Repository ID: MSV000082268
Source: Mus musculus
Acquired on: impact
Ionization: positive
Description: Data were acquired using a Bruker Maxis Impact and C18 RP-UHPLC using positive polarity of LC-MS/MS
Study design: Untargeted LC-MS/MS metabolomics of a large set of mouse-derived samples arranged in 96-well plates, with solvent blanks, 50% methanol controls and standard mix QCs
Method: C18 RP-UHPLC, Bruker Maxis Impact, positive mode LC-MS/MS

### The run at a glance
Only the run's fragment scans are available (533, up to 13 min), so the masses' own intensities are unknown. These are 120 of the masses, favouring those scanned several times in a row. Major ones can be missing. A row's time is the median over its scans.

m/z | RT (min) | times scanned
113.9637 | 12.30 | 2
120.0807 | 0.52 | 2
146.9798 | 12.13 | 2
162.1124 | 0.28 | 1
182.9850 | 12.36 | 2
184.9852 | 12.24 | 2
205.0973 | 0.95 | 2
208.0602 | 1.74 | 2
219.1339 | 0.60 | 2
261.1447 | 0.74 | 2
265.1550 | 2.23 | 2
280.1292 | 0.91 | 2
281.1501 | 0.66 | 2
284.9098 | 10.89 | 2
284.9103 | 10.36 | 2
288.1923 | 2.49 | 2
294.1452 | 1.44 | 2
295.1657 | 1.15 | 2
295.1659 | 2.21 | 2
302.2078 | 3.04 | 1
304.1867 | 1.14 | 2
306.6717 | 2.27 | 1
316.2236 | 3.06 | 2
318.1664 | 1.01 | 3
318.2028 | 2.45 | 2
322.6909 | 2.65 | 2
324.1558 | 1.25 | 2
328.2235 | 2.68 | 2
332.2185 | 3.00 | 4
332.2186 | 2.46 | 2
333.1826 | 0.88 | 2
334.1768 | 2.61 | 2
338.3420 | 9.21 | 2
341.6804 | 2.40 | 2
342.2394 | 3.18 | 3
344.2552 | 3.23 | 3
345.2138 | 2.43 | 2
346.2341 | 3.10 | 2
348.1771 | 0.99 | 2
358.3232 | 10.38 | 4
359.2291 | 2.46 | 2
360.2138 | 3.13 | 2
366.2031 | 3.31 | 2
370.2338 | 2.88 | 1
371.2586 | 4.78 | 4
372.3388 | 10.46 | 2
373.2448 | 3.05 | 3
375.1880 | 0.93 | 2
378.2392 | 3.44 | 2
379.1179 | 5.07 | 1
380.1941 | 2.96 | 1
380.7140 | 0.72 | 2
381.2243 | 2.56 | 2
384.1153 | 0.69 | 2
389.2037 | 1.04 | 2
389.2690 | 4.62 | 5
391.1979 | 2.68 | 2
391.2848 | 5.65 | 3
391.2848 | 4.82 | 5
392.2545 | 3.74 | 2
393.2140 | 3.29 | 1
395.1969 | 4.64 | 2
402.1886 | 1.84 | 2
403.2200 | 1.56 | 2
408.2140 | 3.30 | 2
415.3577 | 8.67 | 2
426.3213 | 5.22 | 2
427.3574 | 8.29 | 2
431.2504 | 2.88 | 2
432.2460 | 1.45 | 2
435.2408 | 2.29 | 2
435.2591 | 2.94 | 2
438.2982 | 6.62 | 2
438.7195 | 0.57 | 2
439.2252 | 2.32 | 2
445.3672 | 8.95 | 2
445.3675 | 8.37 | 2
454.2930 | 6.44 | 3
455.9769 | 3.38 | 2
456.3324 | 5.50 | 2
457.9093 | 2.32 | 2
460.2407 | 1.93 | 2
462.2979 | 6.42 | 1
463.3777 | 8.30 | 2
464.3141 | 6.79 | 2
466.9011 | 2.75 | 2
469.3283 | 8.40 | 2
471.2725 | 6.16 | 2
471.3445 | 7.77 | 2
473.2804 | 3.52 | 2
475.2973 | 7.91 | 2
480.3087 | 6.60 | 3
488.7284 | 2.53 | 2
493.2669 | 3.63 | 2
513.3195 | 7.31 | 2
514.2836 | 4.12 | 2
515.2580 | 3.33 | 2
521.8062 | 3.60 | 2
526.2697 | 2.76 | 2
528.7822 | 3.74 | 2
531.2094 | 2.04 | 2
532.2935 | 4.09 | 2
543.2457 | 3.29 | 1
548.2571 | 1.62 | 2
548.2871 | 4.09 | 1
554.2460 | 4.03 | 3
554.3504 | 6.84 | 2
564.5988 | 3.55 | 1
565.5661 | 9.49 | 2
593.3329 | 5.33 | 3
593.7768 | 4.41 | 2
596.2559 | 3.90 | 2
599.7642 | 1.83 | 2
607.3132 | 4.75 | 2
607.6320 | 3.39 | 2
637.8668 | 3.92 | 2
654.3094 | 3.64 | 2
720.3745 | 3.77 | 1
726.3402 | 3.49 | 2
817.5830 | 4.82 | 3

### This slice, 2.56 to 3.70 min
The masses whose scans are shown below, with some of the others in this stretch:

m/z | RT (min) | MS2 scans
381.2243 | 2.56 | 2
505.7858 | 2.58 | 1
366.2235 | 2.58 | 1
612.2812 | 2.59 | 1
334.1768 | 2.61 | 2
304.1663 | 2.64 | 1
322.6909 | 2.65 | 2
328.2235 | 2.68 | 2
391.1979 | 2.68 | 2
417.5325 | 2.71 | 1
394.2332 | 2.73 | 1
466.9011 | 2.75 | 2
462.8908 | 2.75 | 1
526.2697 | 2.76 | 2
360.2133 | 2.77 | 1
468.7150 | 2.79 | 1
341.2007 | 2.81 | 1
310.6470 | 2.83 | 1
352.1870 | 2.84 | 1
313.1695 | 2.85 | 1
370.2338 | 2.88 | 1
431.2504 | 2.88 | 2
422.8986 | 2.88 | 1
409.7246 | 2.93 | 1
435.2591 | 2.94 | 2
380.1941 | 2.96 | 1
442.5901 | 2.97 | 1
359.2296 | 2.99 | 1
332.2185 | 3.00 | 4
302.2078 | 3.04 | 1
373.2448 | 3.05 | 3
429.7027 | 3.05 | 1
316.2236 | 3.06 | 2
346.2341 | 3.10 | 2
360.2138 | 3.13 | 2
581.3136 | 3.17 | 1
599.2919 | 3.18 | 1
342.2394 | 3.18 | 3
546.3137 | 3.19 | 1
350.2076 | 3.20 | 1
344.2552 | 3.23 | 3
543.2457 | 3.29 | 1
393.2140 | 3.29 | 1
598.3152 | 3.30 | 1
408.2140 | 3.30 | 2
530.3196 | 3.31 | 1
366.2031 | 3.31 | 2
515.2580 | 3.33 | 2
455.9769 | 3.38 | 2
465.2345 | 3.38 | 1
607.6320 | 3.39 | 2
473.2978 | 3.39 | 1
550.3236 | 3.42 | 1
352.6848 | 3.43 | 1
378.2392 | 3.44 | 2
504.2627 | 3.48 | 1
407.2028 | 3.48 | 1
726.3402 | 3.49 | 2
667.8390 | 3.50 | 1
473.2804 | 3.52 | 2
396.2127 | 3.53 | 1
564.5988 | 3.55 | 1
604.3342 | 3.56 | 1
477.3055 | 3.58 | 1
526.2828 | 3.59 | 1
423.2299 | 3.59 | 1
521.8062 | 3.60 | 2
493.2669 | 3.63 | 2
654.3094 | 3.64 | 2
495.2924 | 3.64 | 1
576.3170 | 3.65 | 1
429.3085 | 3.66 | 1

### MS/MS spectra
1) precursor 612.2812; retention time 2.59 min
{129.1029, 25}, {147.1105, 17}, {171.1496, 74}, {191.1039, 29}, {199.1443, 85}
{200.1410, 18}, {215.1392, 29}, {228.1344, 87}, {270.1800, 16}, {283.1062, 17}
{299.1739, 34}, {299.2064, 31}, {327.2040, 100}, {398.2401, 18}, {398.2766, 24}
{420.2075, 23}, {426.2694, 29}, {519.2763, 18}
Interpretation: Fragments with one fitting formula: 171.1496 C9H19N2O+.

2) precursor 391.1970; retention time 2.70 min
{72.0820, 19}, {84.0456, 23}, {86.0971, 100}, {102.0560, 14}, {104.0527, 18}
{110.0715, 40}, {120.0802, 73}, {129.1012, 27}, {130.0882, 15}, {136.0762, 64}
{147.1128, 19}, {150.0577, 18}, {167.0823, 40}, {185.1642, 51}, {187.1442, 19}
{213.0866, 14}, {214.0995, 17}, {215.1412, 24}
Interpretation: Fragments with one fitting formula: 147.1128 C6H15N2O2+, 110.0715 C5H8N3+. Commonly read as 110.0715 (histidine immonium), though other structures fit.

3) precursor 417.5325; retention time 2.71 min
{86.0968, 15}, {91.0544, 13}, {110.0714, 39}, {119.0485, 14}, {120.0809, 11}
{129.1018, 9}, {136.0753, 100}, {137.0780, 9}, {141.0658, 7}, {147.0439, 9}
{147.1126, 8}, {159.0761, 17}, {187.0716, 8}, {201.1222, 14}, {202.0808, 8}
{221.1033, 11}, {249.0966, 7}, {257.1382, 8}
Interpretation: Fragments with one fitting formula: 159.0761 C6H11N2O3+, 136.0753 C8H10NO+, 110.0714 C5H8N3+, 91.0544 C7H7+, 86.0968 C5H12N+. Commonly read as 136.0753 (tyrosine immonium), 110.0714 (histidine immonium), though other structures fit.

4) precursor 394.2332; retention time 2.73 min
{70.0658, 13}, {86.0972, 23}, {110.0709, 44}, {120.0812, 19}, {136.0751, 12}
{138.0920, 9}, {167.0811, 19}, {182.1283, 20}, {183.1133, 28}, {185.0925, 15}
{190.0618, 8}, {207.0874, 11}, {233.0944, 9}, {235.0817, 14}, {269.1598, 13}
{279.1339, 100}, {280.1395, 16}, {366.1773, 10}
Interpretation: C20H32N3O5+; most likely C20H31N3O5 as [M+H]+. No structure assigned. This scan alone may not settle the call.
Chance of each structure for C20H31N3O5 [M+H]+: Ile-Val-Tyr, CCC(C)C(N)C(=O)NC(C(=O)NC(Cc1ccc(O)cc1)C(=O)O)C(C)C 0.06; Val-Ile-Tyr, CCC(C)C(NC(=O)C(N)C(C)C)C(=O)NC(Cc1ccc(O)cc1)C(=O)O 0.04; not listed 0.90

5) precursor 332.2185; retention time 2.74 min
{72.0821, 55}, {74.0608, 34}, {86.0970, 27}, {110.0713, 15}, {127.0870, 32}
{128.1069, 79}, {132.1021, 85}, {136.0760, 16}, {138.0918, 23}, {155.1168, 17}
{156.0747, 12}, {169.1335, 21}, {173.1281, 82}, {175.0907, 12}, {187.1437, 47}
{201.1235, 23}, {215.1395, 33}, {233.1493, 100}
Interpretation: Fragments: 233.1493 C10H21N2O4+, 173.1281 C8H17N2O2+, 132.1021 C6H14NO2+. C15H30N3O5+; most likely C15H29N3O5 as [M+H]+. No structure assigned.
Chance of each structure for C15H29N3O5 [M+H]+: Val-Thr-Ile, CCC(C)C(NC(=O)C(NC(=O)C(N)C(C)C)C(C)O)C(=O)O 0.09; Val-Thr-Leu, CC(C)CC(NC(=O)C(NC(=O)C(N)C(C)C)C(C)O)C(=O)O 0.04; not listed 0.87

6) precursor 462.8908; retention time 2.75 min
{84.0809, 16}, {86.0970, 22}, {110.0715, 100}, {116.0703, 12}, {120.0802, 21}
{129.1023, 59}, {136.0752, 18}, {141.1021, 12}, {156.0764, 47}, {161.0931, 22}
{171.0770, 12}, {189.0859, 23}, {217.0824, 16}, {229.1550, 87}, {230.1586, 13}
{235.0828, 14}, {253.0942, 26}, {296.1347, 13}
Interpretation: Fragments with one fitting formula: 156.0764 C6H10N3O2+, 136.0752 C8H10NO+, 129.1023 C6H13N2O+, 110.0715 C5H8N3+, 84.0809 C5H10N+. Commonly read as 136.0752 (tyrosine immonium), 110.0715 (histidine immonium), 84.0809 (lysine or pipecolate immonium), though other structures fit.

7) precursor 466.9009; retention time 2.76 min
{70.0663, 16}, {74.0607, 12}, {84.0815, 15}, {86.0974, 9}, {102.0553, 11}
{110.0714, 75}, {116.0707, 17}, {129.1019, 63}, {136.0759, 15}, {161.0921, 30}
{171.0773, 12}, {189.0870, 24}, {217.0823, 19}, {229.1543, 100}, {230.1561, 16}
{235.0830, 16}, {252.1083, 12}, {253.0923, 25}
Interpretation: Fragments with one fitting formula: 161.0921 C6H13N2O3+, 136.0759 C8H10NO+, 129.1019 C6H13N2O+, 116.0707 C5H10NO2+, 110.0714 C5H8N3+. Commonly read as 136.0759 (tyrosine immonium), 110.0714 (histidine immonium), though other structures fit.

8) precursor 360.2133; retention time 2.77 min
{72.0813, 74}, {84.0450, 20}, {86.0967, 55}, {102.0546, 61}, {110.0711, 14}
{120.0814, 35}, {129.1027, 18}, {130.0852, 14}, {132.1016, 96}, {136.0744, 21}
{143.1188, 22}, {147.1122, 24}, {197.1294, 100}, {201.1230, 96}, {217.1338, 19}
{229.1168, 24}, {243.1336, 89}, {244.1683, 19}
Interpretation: Peaks explained: 201.1230 C9H17N2O3+, 197.1294 C10H17N2O2+. C16H30N3O6+; most likely C16H29N3O6 as [M+H]+. No structure assigned.
Chance of each structure for C16H29N3O6 [M+H]+: Val-Glu-Leu, CC(C)CC(NC(=O)C(CCC(=O)O)NC(=O)C(N)C(C)C)C(=O)O 0.11; Glu-Leu-Val, CC(C)CC(NC(=O)C(N)CCC(=O)O)C(=O)NC(C(=O)O)C(C)C 0.06; Val-Glu-Ile, CCC(C)C(NC(=O)C(CCC(=O)O)NC(=O)C(N)C(C)C)C(=O)O 0.06; Glu-Val-Leu, CC(C)CC(NC(=O)C(NC(=O)C(N)CCC(=O)O)C(C)C)C(=O)O 0.04; Glu-Ile-Val, CCC(C)C(NC(=O)C(N)CCC(=O)O)C(=O)NC(C(=O)O)C(C)C 0.03; not listed 0.70

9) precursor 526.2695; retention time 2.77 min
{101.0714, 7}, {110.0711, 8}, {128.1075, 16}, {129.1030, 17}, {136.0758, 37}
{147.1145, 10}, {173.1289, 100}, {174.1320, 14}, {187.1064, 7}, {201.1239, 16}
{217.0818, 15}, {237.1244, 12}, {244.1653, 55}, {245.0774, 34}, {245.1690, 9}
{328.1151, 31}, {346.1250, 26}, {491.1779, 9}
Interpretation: Fragments with one fitting formula: 173.1289 C8H17N2O2+, 136.0758 C8H10NO+, 110.0711 C5H8N3+, 101.0714 C4H9N2O+. Commonly read as 136.0758 (tyrosine immonium), though other structures fit.

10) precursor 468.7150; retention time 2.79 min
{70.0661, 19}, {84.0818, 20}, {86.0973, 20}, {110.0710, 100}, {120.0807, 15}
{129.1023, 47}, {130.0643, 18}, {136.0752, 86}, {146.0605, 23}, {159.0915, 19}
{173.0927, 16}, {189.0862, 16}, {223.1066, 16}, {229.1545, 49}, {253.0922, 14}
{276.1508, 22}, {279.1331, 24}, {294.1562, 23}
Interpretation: Fragments with one fitting formula: 159.0915 C10H11N2+, 136.0752 C8H10NO+, 129.1023 C6H13N2O+, 110.0710 C5H8N3+. Commonly read as 159.0915 (tryptophan immonium), 136.0752 (tyrosine immonium), 110.0710 (histidine immonium), though other structures fit.

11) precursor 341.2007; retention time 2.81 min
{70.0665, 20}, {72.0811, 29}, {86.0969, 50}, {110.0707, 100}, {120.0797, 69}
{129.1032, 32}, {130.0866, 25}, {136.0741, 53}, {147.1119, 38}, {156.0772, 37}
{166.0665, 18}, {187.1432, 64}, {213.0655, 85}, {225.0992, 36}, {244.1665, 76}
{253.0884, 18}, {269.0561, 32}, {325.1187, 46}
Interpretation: Fragments with one fitting formula: 156.0772 C6H10N3O2+, 130.0866 C6H12NO2+, 86.0969 C5H12N+, 72.0811 C4H10N+. Commonly read as 86.0969 (leucine or isoleucine immonium), though other structures fit.

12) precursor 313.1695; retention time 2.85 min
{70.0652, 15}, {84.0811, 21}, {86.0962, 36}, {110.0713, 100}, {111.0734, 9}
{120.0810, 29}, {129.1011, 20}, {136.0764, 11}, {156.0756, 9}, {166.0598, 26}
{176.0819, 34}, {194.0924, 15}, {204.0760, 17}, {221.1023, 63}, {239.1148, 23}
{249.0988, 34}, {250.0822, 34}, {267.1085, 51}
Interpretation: Fragments with one fitting formula: 110.0713 C5H8N3+, 86.0962 C5H12N+, 84.0811 C5H10N+, 70.0652 C4H8N+. Commonly read as 110.0713 (histidine immonium), 86.0962 (leucine or isoleucine immonium), 84.0811 (lysine or pipecolate immonium), though other structures fit.

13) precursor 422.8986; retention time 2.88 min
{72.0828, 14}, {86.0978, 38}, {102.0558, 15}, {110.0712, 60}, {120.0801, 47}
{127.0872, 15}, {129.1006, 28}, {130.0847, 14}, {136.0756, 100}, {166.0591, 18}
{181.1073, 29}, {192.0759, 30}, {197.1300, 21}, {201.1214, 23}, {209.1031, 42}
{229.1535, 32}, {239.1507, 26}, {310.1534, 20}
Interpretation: Fragments with one fitting formula: 136.0756 C8H10NO+, 110.0712 C5H8N3+. Commonly read as 136.0756 (tyrosine immonium), 110.0712 (histidine immonium), though other structures fit.

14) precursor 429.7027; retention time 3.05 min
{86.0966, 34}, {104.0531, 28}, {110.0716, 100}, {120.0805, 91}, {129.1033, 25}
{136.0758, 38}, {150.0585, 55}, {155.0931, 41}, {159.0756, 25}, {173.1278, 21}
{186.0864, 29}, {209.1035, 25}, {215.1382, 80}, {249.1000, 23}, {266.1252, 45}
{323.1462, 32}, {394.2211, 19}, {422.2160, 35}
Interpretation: Fragments with one fitting formula: 155.0931 C6H11N4O+, 136.0758 C8H10NO+, 110.0716 C5H8N3+, 86.0966 C5H12N+. Commonly read as 136.0758 (tyrosine immonium), 110.0716 (histidine immonium), 86.0966 (leucine or isoleucine immonium), though other structures fit.

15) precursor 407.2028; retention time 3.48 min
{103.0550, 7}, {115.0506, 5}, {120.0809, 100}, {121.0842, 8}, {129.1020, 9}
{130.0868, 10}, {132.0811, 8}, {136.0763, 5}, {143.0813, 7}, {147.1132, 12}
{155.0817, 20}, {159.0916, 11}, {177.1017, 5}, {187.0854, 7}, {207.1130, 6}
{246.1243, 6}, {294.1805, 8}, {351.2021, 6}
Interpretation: Fragments with one fitting formula: 159.0916 C10H11N2+, 155.0817 C7H11N2O2+, 147.1132 C6H15N2O2+, 132.0811 C9H10N+, 129.1020 C6H13N2O+.

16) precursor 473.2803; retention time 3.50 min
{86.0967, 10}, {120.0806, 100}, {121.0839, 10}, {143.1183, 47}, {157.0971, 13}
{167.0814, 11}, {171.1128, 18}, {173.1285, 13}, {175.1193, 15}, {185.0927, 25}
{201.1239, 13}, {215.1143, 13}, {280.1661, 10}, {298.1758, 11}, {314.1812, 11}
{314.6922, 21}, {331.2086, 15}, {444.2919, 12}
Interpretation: C22H41N4O5S+; most likely C22H40N4O5S as [M+H]+. No structure assigned. This scan alone may not settle the call.

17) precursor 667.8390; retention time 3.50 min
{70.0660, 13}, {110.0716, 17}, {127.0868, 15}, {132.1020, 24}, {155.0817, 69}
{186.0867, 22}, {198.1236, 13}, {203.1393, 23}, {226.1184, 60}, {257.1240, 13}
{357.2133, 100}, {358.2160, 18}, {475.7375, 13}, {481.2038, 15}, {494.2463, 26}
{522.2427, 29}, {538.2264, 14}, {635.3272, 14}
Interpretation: Fragments with one fitting formula: 155.0817 C7H11N2O2+, 132.1020 C6H14NO2+, 127.0868 C6H11N2O+, 110.0716 C5H8N3+. Commonly read as 110.0716 (histidine immonium), though other structures fit.

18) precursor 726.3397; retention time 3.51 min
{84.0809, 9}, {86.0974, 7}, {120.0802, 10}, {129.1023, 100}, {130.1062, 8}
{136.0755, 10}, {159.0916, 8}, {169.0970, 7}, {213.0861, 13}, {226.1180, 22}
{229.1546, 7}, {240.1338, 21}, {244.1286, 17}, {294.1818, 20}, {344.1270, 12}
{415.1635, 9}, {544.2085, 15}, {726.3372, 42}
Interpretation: Fragments with one fitting formula: 169.0970 C8H13N2O2+, 159.0916 C10H11N2+, 136.0755 C8H10NO+, 129.1023 C6H13N2O+, 84.0809 C5H10N+.

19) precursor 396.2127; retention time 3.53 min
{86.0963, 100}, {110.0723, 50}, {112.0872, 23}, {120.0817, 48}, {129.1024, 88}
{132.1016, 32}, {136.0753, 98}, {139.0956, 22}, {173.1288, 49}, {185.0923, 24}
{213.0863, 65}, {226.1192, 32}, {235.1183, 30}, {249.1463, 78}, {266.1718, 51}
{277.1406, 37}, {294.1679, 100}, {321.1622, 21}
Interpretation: Assigned ions: 266.1718 C10H24N3O5+, 213.0863 C9H13N2O4+, 173.1288 C8H17N2O2+, 136.0753 C8H10NO+, 129.1024 C6H13N2O+, 86.0963 C5H12N+. Tentative composition C19H30N3O6+.

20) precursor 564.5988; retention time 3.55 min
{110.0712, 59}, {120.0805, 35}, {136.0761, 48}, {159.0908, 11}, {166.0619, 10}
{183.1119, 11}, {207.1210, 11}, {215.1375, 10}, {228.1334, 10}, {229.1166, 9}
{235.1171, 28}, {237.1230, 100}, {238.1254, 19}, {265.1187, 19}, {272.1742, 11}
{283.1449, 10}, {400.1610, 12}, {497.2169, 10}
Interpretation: Fragments with one fitting formula: 136.0761 C8H10NO+, 110.0712 C5H8N3+. Commonly read as 136.0761 (tyrosine immonium), 110.0712 (histidine immonium), though other structures fit.

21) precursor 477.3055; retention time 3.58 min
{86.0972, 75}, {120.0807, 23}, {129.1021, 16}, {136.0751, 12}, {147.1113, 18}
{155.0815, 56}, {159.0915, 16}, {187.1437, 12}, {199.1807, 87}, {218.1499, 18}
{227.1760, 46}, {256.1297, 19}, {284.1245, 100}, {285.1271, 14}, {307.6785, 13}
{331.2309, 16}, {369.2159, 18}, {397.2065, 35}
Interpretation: Tentative composition C23H42N4NaO5+. This ion alone may not settle the call.

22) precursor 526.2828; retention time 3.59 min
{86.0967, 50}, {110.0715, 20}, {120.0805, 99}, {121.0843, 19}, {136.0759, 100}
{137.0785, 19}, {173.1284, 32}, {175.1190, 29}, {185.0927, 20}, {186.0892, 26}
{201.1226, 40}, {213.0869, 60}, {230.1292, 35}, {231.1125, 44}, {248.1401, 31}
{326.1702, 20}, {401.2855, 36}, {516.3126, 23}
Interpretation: Fragments with one fitting formula: 173.1284 C8H17N2O2+, 136.0759 C8H10NO+, 110.0715 C5H8N3+, 86.0967 C5H12N+. Commonly read as 136.0759 (tyrosine immonium), 110.0715 (histidine immonium), 86.0967 (leucine or isoleucine immonium), though other structures fit.

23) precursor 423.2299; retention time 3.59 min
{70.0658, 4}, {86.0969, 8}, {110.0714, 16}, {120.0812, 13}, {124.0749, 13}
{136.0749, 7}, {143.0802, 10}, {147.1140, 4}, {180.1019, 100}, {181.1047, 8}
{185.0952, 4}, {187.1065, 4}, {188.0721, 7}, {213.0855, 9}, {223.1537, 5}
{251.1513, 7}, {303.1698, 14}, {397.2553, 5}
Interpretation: Fragments with one fitting formula: 110.0714 C5H8N3+. Commonly read as 110.0714 (histidine immonium), though other structures fit.

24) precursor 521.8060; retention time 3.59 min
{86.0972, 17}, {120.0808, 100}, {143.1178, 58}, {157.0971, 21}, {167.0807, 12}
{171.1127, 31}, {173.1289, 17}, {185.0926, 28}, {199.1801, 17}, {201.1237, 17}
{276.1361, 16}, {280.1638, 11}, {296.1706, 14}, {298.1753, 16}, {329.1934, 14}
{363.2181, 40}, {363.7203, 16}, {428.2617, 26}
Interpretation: Fragments with one fitting formula: 173.1289 C8H17N2O2+, 171.1127 C8H15N2O2+, 157.0971 C7H13N2O2+, 143.1178 C7H15N2O+.

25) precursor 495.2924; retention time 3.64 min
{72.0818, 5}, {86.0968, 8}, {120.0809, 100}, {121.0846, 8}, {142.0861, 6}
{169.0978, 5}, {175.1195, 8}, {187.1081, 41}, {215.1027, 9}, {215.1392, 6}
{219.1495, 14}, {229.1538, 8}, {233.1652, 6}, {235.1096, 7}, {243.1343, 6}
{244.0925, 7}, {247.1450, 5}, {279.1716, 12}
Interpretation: Fragments with one fitting formula: 142.0861 C7H12NO2+, 86.0968 C5H12N+.

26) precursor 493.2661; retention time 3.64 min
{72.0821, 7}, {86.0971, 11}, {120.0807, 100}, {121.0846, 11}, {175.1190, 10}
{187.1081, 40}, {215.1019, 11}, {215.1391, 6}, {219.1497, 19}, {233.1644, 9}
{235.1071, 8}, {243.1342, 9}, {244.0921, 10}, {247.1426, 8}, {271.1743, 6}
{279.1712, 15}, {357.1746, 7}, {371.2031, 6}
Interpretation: C24H37N4O7+; most likely C24H36N4O7 as [M+H]+. No structure assigned. This scan alone may not settle the call.

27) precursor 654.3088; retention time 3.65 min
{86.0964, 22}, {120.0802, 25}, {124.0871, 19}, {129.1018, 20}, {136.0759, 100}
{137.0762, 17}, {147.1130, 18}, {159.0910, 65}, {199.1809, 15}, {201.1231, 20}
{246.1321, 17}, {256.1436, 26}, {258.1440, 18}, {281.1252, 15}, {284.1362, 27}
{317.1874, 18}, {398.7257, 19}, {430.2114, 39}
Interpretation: Tentative composition C28H52N3O10S2+. This ion alone may not settle the call.

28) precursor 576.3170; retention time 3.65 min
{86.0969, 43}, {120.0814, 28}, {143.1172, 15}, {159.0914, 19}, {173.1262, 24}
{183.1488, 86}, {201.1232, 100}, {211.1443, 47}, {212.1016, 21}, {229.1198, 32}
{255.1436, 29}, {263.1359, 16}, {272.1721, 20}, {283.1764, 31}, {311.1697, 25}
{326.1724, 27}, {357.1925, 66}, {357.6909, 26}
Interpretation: Fragments with one fitting formula: 159.0914 C10H11N2+, 86.0969 C5H12N+. Commonly read as 159.0914 (tryptophan immonium), 86.0969 (leucine or isoleucine immonium), though other structures fit.

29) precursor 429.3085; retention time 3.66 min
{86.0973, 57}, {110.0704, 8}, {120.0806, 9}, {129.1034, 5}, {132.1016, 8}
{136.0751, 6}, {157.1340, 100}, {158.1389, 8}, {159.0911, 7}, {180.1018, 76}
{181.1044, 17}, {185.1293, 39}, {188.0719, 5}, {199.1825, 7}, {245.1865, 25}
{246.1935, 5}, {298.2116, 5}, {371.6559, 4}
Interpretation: C21H41N4O5+; most likely C21H40N4O5 as [M+H]+. No structure assigned. This scan alone may not settle the call.

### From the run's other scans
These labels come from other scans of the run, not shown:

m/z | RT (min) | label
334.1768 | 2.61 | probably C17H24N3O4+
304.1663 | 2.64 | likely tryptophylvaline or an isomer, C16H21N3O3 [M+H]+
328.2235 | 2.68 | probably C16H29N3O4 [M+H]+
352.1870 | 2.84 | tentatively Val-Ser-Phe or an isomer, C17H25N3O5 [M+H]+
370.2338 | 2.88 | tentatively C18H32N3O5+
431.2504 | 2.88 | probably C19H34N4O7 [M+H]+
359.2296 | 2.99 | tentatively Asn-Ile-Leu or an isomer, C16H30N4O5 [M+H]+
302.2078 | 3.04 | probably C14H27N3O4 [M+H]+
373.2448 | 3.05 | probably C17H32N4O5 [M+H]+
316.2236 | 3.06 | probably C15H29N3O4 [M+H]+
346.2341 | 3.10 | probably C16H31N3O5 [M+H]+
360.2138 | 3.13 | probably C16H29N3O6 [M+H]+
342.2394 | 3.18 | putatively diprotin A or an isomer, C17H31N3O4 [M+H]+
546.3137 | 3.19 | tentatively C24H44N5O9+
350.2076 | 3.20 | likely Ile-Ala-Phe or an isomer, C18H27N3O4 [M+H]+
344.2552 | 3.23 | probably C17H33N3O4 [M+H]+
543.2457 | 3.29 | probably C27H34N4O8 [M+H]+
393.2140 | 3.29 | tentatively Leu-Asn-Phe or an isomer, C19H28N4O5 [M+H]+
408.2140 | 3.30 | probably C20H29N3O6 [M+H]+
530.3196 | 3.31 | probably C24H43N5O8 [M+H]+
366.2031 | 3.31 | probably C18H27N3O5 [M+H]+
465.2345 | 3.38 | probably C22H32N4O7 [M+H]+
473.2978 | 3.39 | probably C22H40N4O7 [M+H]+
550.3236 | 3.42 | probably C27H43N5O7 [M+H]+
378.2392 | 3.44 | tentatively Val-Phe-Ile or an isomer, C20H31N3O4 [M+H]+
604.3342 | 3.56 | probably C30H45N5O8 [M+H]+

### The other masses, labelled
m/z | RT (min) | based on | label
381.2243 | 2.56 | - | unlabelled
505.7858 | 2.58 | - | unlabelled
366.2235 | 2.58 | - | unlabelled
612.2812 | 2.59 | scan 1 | unlabelled
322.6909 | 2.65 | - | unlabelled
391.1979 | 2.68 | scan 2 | unlabelled
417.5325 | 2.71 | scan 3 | unlabelled
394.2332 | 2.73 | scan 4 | probably C20H31N3O5 [M+H]+
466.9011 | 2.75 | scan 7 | unlabelled
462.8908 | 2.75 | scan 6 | unlabelled
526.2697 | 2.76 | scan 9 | unlabelled
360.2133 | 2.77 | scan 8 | probably C16H29N3O6 [M+H]+
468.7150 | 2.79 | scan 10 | unlabelled
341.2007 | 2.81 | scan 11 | unlabelled
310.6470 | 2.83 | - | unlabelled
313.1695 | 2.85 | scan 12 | unlabelled
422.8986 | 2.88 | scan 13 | unlabelled
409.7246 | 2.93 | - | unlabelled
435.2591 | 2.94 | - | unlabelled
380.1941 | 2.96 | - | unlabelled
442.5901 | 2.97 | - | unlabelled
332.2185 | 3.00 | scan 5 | probably C15H29N3O5 [M+H]+
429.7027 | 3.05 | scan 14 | unlabelled
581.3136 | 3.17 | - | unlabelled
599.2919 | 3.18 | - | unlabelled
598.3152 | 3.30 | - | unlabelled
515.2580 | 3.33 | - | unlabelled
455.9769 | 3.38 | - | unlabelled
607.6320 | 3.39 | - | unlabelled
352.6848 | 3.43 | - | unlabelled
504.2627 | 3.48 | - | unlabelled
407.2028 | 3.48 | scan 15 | unlabelled
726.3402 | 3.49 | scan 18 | unlabelled
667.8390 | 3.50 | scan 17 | unlabelled
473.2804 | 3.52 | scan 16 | probably C22H40N4O5S [M+H]+
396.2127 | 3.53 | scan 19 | tentatively C19H30N3O6+
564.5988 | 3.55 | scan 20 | unlabelled
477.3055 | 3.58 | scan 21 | tentatively C23H42N4NaO5+
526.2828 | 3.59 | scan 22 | unlabelled
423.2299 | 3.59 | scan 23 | unlabelled
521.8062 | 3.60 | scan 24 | unlabelled
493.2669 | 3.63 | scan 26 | probably C24H36N4O7 [M+H]+
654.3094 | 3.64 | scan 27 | tentatively C28H52N3O10S2+
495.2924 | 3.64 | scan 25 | unlabelled
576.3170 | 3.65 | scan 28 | unlabelled
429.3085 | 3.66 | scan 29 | probably C21H40N4O5 [M+H]+